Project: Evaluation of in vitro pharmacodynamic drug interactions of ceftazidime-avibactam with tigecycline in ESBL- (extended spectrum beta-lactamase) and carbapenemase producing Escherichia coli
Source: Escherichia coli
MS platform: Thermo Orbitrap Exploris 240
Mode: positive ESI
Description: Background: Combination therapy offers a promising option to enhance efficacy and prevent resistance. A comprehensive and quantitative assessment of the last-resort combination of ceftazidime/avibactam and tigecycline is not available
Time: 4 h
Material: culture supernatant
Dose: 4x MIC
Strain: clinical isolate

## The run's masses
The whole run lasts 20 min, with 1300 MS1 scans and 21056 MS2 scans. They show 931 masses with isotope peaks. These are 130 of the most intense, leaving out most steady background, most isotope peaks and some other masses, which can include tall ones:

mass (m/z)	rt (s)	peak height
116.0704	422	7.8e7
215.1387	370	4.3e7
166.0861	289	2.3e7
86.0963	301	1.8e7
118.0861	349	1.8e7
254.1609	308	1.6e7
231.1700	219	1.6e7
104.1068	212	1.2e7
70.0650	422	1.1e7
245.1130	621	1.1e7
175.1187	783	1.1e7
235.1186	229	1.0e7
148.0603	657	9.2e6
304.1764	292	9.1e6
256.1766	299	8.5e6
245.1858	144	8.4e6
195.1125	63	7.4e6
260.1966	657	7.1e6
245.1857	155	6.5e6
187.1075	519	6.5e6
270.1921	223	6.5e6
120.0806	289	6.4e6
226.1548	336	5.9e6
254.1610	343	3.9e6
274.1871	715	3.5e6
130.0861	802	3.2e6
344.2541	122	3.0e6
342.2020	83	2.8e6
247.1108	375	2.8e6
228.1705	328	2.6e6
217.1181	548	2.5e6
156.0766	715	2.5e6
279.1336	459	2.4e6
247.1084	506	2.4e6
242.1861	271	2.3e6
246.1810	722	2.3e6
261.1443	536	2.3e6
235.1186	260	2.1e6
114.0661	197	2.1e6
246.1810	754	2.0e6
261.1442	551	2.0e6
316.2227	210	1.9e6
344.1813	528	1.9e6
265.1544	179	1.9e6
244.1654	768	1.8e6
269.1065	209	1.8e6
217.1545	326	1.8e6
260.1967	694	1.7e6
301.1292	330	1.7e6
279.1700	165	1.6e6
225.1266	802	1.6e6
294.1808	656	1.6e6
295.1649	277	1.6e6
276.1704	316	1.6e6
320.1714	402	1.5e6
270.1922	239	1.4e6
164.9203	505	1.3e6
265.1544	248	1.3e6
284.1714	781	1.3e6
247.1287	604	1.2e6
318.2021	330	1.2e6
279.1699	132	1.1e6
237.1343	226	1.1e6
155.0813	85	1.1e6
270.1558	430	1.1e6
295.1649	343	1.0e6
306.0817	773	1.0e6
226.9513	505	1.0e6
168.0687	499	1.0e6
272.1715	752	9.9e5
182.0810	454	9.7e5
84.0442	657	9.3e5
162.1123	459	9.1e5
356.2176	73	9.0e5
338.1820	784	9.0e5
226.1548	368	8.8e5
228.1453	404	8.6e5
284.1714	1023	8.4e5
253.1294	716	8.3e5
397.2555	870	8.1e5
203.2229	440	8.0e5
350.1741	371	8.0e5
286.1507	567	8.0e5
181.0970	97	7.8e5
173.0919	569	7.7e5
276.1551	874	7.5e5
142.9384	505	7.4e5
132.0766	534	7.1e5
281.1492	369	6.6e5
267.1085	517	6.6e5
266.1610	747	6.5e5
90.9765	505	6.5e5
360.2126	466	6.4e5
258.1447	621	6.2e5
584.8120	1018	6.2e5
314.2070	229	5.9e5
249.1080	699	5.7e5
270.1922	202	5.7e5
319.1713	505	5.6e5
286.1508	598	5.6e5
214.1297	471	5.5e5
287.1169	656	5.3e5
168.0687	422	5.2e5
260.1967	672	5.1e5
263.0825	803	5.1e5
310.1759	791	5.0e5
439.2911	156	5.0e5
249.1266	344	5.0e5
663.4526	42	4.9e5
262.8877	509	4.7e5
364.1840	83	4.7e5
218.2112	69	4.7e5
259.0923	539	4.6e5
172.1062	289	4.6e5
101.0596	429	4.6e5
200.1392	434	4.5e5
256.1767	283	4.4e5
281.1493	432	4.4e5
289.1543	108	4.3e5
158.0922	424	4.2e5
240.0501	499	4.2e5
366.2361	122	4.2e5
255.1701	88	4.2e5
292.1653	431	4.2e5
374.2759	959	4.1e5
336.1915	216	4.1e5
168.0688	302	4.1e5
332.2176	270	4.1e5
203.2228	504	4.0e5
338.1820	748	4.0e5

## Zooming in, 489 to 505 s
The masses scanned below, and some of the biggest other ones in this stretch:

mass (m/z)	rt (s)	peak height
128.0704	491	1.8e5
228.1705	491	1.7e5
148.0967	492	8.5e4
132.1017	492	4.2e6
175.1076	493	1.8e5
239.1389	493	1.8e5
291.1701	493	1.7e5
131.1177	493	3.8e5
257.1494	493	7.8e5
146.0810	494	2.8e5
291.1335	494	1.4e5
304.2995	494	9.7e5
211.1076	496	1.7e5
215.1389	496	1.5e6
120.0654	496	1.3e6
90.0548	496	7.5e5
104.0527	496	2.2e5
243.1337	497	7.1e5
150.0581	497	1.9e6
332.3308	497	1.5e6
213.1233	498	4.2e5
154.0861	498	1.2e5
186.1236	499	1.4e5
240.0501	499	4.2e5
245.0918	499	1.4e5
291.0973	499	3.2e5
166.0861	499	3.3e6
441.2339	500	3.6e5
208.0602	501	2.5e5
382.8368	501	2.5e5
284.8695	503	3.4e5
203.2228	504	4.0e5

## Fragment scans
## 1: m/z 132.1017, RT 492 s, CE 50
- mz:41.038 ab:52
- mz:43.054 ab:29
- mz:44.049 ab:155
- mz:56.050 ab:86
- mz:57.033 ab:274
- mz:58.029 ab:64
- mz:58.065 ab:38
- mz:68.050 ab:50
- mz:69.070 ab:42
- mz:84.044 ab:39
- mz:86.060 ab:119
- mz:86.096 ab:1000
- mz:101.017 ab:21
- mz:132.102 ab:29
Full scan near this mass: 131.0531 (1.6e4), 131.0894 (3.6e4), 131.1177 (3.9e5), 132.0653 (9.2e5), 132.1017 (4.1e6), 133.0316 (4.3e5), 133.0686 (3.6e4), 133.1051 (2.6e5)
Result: Composition C6H14NO2+; not identified further. (p = 1.00). Likely class: Carboxylic acids and derivatives.
Annotated peaks: m/z 132.102 C6H14NO2+ precursor; m/z 86.096 C5H12N+ (CH2O2 lost); m/z 86.060 C4H8NO+ (C2H6O lost); m/z 69.070 C5H9+ (CH5NO2 lost); m/z 68.050 C4H6N+; m/z 58.029 C2H4NO+ (C4H10O lost); m/z 57.033 C3H5O+ (C3H9NO lost); m/z 56.050 C3H6N+ (C3H8O2 lost); m/z 44.049 C2H6N+ (C4H8O2 lost); m/z 41.038 C3H5+ (C3H9NO2 lost)

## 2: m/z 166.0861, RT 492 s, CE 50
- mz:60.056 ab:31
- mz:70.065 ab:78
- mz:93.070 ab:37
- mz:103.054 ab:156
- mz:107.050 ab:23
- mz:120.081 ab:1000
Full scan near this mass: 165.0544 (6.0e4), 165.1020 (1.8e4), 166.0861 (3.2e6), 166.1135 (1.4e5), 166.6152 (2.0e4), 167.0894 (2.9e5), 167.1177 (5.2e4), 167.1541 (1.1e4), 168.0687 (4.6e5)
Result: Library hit: Phenylalanine; C9H11NO2; [M+H]+; NC(Cc1ccccc1)C(=O)O. (Organic acids and derivatives > Carboxylic acids and derivatives).
Annotated peaks: m/z 120.081 C8H10N+ (CH2O2 lost); m/z 107.050 C7H7O+ (C2H5NO lost); m/z 103.054 C8H7+ (CH5NO2 lost); m/z 93.070 C7H9+ (C2H3NO2 lost)

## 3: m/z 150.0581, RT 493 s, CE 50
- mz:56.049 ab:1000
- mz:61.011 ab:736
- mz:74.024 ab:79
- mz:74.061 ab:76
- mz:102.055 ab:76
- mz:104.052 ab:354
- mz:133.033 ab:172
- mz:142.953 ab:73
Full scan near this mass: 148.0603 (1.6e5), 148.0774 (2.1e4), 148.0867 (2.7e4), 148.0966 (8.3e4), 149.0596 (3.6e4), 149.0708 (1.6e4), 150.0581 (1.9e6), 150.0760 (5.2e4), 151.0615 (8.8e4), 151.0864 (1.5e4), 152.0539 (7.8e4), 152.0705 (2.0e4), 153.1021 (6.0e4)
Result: C5H11NO2S, seen as [M+H]+. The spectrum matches Methionine, CSCCC(N)C(=O)O (MSI level 2). Class: Organic acids and derivatives > Carboxylic acids and derivatives.
Annotated peaks: m/z 133.033 C5H9O2S+ (NH3 lost); m/z 104.052 C4H10NS+ (CH2O2 lost); m/z 102.055 C4H8NO2+ (CH4S lost); m/z 61.011 C2H5S+ (C3H7NO2 lost); m/z 56.049 C3H6N+ (C2H6O2S lost)

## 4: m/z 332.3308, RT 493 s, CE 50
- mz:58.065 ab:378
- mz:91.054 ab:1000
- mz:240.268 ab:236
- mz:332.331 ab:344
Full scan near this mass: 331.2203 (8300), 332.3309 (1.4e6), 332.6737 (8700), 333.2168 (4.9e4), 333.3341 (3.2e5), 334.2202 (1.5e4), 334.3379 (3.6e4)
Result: [M]+ of C23H42N: Benzyl-dimethyl-tetradecylammonium, CCCCCCCCCCCCCC[N+](C)(C)Cc1ccccc1, or an isomer much like it. (p = 0.97). Likely class: Benzene and substituted derivatives.
Annotated peaks: m/z 332.331 C23H42N+ precursor; m/z 240.268 C16H34N+ (C7H8 lost); m/z 91.054 C7H7+; m/z 58.065 C3H8N+

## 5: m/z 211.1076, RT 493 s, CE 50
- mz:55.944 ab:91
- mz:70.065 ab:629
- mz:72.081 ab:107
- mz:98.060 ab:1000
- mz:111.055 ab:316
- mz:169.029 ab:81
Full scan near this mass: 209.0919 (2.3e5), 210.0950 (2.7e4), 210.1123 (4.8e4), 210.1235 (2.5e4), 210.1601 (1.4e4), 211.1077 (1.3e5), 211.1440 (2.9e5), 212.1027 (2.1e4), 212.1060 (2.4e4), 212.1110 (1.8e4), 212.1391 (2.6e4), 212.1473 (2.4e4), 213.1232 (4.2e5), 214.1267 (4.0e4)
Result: Composition C10H15N2O3+; not identified further. (p = 0.99).
Annotated peaks: m/z 111.055 C5H7N2O+ (C5H8O2 lost); m/z 98.060 C5H8NO+ (C5H7NO2 lost); m/z 72.081 C4H10N+ (C6H5NO3 lost); m/z 70.065 C4H8N+ (C6H7NO3 lost)

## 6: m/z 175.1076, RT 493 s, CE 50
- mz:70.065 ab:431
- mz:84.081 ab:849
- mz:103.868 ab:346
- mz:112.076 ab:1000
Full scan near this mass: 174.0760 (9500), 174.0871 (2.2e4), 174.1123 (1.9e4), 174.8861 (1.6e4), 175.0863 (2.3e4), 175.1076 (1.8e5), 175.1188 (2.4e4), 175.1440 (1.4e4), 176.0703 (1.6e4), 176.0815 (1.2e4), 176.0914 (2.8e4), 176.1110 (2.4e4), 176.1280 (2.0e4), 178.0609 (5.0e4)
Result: Composition C7H15N2O3+; not identified further. (p = 0.99). Likely class: Carboxylic acids and derivatives.
Candidates for C7H14N2O3 [M+H]+, with the chance of each: N-epsilon-Formyl-L-lysine, NC(CCCCNC=O)C(=O)O 14%; not listed 86%
Annotated peaks: m/z 112.076 C6H10NO+ (CH5NO2 lost); m/z 84.081 C5H10N+ (C2H5NO3 lost); m/z 70.065 C4H8N+ (C3H7NO3 lost)

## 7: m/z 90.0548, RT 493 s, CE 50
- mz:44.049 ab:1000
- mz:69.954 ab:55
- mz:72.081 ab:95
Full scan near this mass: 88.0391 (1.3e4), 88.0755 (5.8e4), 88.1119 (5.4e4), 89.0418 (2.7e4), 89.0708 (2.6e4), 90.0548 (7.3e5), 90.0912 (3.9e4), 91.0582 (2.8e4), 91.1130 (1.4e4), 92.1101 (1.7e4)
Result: Composition C3H8NO2+; not identified further. (p = 1.00).
Candidates for C3H7NO2 [M+H]+, with the chance of each: Alanine, CC(N)C(=O)O 26%; beta-Alanine, NCCC(=O)O 3%; Sarcosine, CNCC(=O)O 3%; not listed 68%
Annotated peaks: m/z 44.049 C2H6N+ (CH2O2 lost)

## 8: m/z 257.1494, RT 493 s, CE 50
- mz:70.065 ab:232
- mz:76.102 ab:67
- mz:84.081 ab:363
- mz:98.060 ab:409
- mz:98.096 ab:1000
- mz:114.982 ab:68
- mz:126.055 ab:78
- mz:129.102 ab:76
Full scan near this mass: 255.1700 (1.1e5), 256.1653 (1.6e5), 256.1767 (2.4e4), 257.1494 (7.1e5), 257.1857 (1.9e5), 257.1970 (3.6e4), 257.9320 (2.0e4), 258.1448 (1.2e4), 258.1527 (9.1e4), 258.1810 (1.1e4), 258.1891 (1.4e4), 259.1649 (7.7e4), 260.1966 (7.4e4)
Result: Ion C12H21N2O4+, likely [M+H]+ of C12H20N2O4; structure open. (p = 0.75). Likely class: Carboxylic acids and derivatives.
Candidates for C12H20N2O4 [M+H]+, with the chance of each: CCC(C)C(NC(=O)CN1CCCC1=O)C(=O)O 10%; CC(C)CC(NC(=O)C1CCCN1C=O)C(=O)O (in silico) 6%; CCC(C)C(NC(=O)C1CCCN1C=O)C(=O)O (in silico) 5%; CC(C)CC(NC(=O)CN1CCCC1=O)C(=O)O 3%; not listed 76%
Annotated peaks: m/z 129.102 C6H13N2O+ (C6H8O3 lost); m/z 126.055 C6H8NO2+ (C6H13NO2 lost); m/z 98.096 C6H12N+ (C6H9NO4 lost); m/z 98.060 C5H8NO+ (C7H13NO3 lost); m/z 84.081 C5H10N+ (C7H11NO4 lost); m/z 70.065 C4H8N+ (C8H13NO4 lost)

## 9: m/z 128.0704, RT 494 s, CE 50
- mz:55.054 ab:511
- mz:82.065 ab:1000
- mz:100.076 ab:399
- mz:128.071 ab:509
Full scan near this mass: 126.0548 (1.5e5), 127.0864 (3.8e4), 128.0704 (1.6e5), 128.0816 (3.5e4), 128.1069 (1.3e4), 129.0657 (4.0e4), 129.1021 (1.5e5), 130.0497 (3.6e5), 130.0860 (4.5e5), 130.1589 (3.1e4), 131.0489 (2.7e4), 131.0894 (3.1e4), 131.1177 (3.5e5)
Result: Composition C6H10NO2+; not identified further. (p = 1.00).
Candidates, with the chance of each: O=C(O)C1=NCCCC1 as [M+H]+ 31%; Isoguvacine, O=C(O)C1=CCNCC1 as [M+H]+ 7%; O=C(O)C1CCC(O)CN1 as [M+H-H2O]+ 4%; 4-Methylene-proline, C=C1CNC(C(=O)O)C1 as [M+H]+ 4%; not listed 54%
Annotated peaks: m/z 128.071 C6H10NO2+ precursor; m/z 100.076 C5H10NO+ (CO lost); m/z 82.065 C5H8N+ (CH2O2 lost); m/z 55.054 C4H7+ (C2H3NO2 lost)

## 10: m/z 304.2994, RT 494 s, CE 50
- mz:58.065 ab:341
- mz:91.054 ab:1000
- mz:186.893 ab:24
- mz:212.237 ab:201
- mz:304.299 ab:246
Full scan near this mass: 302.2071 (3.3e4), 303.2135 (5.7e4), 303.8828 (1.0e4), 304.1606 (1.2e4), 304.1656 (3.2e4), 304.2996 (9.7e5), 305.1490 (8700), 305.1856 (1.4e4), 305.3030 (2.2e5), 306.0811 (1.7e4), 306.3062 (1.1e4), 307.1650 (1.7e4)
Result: [M]+ of C21H38N: Benzododecinium, CCCCCCCCCCCC[N+](C)(C)Cc1ccccc1, or an isomer much like it. (p = 0.97). Likely class: Benzene and substituted derivatives.
Annotated peaks: m/z 304.299 C21H38N+ precursor; m/z 212.237 C14H30N+ (C7H8 lost); m/z 91.054 C7H7+; m/z 58.065 C3H8N+

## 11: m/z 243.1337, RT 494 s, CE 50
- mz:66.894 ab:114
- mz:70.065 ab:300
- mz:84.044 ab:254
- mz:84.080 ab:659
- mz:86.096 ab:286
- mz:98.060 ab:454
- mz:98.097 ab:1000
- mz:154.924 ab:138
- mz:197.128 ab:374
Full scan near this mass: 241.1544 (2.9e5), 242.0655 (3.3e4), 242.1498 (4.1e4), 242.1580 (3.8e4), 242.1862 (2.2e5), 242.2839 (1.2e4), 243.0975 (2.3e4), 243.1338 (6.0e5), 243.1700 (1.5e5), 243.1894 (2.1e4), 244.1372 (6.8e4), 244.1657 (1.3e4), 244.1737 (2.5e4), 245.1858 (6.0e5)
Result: Composition C11H19N2O4+; not identified further. (p = 0.99).
Annotated peaks: m/z 197.128 C10H17N2O2+ (CH2O2 lost); m/z 98.097 C6H12N+ (C5H7NO4 lost); m/z 98.060 C5H8NO+ (C6H11NO3 lost); m/z 86.096 C5H12N+ (C6H7NO4 lost); m/z 84.080 C5H10N+ (C6H9NO4 lost); m/z 84.044 C4H6NO+ (C7H13NO3 lost); m/z 70.065 C4H8N+ (C7H11NO4 lost)

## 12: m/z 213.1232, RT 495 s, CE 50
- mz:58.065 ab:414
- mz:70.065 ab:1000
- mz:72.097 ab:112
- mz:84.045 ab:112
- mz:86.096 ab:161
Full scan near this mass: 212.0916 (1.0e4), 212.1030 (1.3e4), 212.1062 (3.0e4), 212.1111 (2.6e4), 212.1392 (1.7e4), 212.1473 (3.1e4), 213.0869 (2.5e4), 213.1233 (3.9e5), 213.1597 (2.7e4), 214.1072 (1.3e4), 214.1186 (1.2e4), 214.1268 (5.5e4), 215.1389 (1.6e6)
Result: Composition C10H17N2O3+; not identified further. (p = 0.90).
Annotated peaks: m/z 86.096 C5H12N+ (C5H5NO3 lost); m/z 84.045 C4H6NO+ (C6H11NO2 lost); m/z 70.065 C4H8N+ (C6H9NO3 lost); m/z 58.065 C3H8N+ (C7H9NO3 lost)

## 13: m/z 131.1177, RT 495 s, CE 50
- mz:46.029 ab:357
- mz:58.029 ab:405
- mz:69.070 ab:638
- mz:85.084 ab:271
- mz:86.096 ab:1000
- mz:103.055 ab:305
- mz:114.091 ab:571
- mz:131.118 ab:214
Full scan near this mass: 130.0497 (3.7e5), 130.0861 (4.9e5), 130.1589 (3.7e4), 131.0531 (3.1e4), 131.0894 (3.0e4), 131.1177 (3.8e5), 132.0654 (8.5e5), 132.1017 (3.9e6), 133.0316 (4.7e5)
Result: Composition C6H15N2O+; not identified further. (p = 1.00). Likely class: Carboxylic acids and derivatives.
Annotated peaks: m/z 131.118 C6H15N2O+ precursor; m/z 114.091 C6H12NO+ (NH3 lost); m/z 86.096 C5H12N+ (CH3NO lost); m/z 69.070 C5H9+ (CH6N2O lost); m/z 58.029 C2H4NO+ (C4H11N lost); m/z 46.029 CH4NO+ (C5H11N lost)

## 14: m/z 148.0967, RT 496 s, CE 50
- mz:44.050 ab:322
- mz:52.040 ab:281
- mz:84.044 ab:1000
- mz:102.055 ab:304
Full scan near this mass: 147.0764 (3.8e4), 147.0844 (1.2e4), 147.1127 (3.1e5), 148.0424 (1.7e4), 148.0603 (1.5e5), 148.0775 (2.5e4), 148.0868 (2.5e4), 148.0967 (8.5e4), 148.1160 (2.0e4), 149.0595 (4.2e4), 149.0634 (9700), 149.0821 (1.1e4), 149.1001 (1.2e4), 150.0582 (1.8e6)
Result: Composition C6H14NO3+; not identified further. (p = 0.99).
Annotated peaks: m/z 102.055 C4H8NO2+ (C2H6O lost); m/z 84.044 C4H6NO+; m/z 44.050 C2H6N+ (C4H8O3 lost)

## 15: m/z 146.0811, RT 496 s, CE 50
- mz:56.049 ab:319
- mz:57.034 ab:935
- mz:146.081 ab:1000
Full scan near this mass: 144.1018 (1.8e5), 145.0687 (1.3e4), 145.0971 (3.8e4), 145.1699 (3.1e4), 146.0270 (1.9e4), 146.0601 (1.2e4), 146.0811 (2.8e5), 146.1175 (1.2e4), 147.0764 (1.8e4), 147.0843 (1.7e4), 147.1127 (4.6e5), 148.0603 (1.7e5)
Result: Composition C6H12NO3+; not identified further. (p = 0.98).
Annotated peaks: m/z 146.081 C6H12NO3+ precursor; m/z 57.034 C3H5O+ (C3H7NO2 lost); m/z 56.049 C3H6N+ (C3H6O3 lost)

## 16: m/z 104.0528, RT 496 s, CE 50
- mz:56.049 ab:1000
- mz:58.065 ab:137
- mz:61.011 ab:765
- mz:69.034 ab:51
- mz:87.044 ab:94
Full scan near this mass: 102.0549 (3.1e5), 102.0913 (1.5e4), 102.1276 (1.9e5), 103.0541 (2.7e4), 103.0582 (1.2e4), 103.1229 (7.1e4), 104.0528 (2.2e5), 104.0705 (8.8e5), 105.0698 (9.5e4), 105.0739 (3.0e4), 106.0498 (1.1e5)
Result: Composition C4H10NS+; not identified further. May be an in-source fragment. (p = 1.00).
Annotated peaks: m/z 61.011 C2H5S+ (C2H5N lost); m/z 58.065 C3H8N+ (CH2S lost); m/z 56.049 C3H6N+ (CH4S lost)

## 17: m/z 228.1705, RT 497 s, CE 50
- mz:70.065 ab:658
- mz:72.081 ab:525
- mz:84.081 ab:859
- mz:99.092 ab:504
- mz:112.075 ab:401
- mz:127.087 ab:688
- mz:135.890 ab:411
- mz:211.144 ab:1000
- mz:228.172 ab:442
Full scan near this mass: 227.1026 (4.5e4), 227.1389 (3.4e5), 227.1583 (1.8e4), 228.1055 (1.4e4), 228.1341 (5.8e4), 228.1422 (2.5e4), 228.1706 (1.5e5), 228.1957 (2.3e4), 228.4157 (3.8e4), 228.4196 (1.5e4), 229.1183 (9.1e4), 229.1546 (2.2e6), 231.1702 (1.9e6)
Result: Composition C11H22N3O2+; not identified further. (p = 0.97).
Annotated peaks: m/z 228.172 C11H22N3O2+ precursor; m/z 211.144 C11H19N2O2+ (NH3 lost); m/z 127.087 C6H11N2O+ (C5H11NO lost); m/z 112.075 C6H10NO+ (C5H12N2O lost); m/z 99.092 C5H11N2+ (C6H11NO2 lost); m/z 84.081 C5H10N+ (C6H12N2O2 lost); m/z 72.081 C4H10N+ (C7H12N2O2 lost); m/z 70.065 C4H8N+ (C7H14N2O2 lost)

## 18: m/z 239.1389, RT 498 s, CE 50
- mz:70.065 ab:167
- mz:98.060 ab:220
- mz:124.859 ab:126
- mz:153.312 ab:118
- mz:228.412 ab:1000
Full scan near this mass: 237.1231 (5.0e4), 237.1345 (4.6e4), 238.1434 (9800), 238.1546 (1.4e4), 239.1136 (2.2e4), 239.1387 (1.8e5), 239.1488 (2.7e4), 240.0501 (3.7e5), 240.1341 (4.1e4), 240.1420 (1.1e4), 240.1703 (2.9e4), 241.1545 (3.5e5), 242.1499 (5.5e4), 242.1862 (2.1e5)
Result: Tentative composition C12H19N2O3+. Much of the strong signal is not assigned to this ion.

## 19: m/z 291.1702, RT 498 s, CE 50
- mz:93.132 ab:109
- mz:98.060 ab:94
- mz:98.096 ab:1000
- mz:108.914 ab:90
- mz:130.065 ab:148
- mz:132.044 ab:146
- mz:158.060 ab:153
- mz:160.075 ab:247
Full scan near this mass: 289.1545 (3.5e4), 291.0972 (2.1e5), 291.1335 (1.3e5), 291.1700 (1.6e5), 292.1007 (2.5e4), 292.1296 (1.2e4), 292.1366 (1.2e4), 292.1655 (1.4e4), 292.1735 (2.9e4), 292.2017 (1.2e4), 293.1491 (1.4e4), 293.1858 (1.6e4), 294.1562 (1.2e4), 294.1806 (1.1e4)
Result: Tentative composition C16H23N2O3+. (p = 0.82) The spectrum may be mixed.
Candidates for C16H22N2O3 [M+H]+, with the chance of each: ethyl piperidinoacetylaminobenzoate, CCOC(=O)c1ccc(NC(=O)CN2CCCCC2)cc1 46%; not listed 54%
Annotated peaks: m/z 160.075 C10H10NO+ (C6H13NO2 lost); m/z 158.060 C10H8NO+ (C6H15NO2 lost); m/z 132.044 C8H6NO+ (C8H17NO2 lost); m/z 130.065 C9H8N+ (C7H15NO3 lost); m/z 98.096 C6H12N+ (C10H11NO3 lost); m/z 98.060 C5H8NO+ (C11H15NO2 lost)

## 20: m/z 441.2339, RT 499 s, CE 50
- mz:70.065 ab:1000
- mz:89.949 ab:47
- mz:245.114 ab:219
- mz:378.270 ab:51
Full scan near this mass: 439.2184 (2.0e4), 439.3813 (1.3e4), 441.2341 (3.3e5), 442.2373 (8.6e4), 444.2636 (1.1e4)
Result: Tentative composition C20H33N4O7+. Another ion of the same compound would help confirm this. (p = 0.87).
Annotated peaks: m/z 245.114 C10H17N2O5+ (C10H16N2O2 lost); m/z 70.065 C4H8N+

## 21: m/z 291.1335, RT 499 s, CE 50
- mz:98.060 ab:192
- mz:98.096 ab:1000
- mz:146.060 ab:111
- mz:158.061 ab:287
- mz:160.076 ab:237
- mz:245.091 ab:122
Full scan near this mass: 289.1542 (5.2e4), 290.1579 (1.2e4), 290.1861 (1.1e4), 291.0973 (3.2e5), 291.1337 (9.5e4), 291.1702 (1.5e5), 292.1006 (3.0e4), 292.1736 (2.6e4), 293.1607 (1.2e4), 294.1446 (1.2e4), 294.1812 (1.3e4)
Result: Ion C15H19N2O4+, likely [M+H]+ of C15H18N2O4; structure open. (p = 0.82) The spectrum may be mixed.
Annotated peaks: m/z 245.091 C13H13N2O3+ (C2H6O lost); m/z 160.076 C10H10NO+ (C5H9NO3 lost); m/z 158.061 C10H8NO+ (C5H11NO3 lost); m/z 146.060 C9H8NO+ (C6H11NO3 lost); m/z 98.096 C6H12N+ (C9H7NO4 lost); m/z 98.060 C5H8NO+ (C10H11NO3 lost)

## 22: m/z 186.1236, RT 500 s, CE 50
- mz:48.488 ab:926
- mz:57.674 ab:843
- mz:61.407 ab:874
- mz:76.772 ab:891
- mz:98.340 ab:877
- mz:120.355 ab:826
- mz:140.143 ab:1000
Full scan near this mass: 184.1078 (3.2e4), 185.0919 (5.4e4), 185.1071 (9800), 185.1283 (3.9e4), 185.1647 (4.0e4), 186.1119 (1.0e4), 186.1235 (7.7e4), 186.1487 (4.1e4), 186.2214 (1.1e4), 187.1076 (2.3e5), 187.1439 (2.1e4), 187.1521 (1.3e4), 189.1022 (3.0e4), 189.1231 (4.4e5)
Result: Composition C8H16N3O2+; not identified further. This scan alone may not settle the call. Much of the strong signal is not assigned to this ion.

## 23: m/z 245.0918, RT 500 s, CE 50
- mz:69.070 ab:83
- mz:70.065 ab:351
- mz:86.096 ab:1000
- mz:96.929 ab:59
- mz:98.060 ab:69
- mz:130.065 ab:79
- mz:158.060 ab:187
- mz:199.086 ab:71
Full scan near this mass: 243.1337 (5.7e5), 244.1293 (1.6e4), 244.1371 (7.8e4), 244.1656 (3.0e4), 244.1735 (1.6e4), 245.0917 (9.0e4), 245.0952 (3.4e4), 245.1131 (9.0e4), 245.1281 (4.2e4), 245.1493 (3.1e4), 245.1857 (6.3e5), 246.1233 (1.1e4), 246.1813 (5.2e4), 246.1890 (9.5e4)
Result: Tentative composition C13H13N2O3+. The spectrum may be mixed.

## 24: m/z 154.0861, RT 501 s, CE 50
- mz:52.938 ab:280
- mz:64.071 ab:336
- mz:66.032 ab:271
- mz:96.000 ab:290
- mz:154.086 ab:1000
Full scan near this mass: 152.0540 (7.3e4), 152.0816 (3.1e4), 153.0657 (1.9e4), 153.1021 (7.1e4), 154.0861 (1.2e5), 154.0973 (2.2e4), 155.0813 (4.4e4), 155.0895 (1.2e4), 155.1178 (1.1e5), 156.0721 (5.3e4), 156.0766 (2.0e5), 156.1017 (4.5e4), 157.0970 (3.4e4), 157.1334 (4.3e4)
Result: Tentative composition C8H12NO2+. Much of the strong signal is not assigned to this ion.

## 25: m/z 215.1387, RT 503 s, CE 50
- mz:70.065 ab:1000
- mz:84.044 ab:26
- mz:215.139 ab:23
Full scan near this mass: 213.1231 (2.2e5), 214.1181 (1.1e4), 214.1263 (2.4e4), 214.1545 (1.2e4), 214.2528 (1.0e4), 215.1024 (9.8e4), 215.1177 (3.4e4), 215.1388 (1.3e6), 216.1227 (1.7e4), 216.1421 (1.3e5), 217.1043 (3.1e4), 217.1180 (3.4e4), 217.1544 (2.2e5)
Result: Likely H-Pro-Val-OH, CC(C)C(NC(=O)C1CCCN1)C(=O)O or a close isomer (C10H18N2O3, [M+H]+). (p = 0.77). Likely class: Carboxylic acids and derivatives.
Annotated peaks: m/z 215.139 C10H19N2O3+ precursor; m/z 70.065 C4H8N+ (C6H11NO3 lost)

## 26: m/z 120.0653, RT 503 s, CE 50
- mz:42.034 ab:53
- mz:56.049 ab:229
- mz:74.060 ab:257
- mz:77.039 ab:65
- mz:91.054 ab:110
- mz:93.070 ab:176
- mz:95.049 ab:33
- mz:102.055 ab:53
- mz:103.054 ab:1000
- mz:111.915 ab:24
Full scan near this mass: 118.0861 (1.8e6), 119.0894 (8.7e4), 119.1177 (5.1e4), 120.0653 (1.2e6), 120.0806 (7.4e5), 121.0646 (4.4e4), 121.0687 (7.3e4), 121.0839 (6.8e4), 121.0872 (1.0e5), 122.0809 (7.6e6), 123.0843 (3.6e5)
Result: Composition C4H10NO3+; not identified further.

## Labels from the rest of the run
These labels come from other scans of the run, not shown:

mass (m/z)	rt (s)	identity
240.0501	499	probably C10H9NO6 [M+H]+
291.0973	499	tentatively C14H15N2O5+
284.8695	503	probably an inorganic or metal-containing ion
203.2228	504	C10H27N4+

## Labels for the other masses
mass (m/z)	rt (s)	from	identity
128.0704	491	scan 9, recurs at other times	C6H10NO2+ (perhaps background, or a peak's tail)
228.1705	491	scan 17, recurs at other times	C11H22N3O2+ (perhaps background, or a peak's tail)
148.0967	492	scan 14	C6H14NO3+
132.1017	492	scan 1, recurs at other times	C6H14NO2+ (perhaps background, or a peak's tail)
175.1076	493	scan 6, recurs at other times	C7H15N2O3+ (perhaps background, or a peak's tail)
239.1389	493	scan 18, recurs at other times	tentatively C12H19N2O3+ (the spectrum may be mixed) (perhaps background, or a peak's tail)
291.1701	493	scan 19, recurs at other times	tentatively C16H23N2O3+ (the spectrum may be mixed) (perhaps background, or a peak's tail)
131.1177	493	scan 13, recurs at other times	C6H15N2O+ (perhaps background, or a peak's tail)
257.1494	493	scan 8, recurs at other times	probably C12H20N2O4 [M+H]+ (perhaps background, or a peak's tail)
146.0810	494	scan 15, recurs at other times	C6H12NO3+ (perhaps background, or a peak's tail)
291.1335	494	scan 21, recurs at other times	probably C15H18N2O4 [M+H]+ (the spectrum may be mixed) (perhaps background, or a peak's tail)
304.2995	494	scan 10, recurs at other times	Benzododecinium or an isomer, C21H38N [M]+, usually a lab contaminant (perhaps background, or a peak's tail)
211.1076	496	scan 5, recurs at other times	C10H15N2O3+ (perhaps background, or a peak's tail)
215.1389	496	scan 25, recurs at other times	likely H-Pro-Val-OH or an isomer, C10H18N2O3 [M+H]+ (perhaps background, or a peak's tail)
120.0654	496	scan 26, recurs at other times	probably C4H10NO3+ (perhaps background, or a peak's tail)
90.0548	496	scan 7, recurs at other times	C3H8NO2+ (perhaps background, or a peak's tail)
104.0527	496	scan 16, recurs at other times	C4H10NS+ (perhaps background, or a peak's tail)
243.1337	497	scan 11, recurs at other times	C11H19N2O4+ (perhaps background, or a peak's tail)
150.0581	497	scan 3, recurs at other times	putatively Methionine, C5H11NO2S [M+H]+ (perhaps background, or a peak's tail)
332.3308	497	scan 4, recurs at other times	Benzyl-dimethyl-tetradecylammonium or an isomer, C23H42N [M]+, usually a lab contaminant (perhaps background, or a peak's tail)
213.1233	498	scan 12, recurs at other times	C10H17N2O3+ (perhaps background, or a peak's tail)
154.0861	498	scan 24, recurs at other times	tentatively C8H12NO2+ (the spectrum may be mixed) (perhaps background, or a peak's tail)
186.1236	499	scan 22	probably C8H16N3O2+ (the spectrum may be mixed)
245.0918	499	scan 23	tentatively C13H13N2O3+ (the spectrum may be mixed)
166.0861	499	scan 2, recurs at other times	putatively Phenylalanine, C9H11NO2 [M+H]+ (perhaps background, or a peak's tail)
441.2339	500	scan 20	tentatively C20H33N4O7+
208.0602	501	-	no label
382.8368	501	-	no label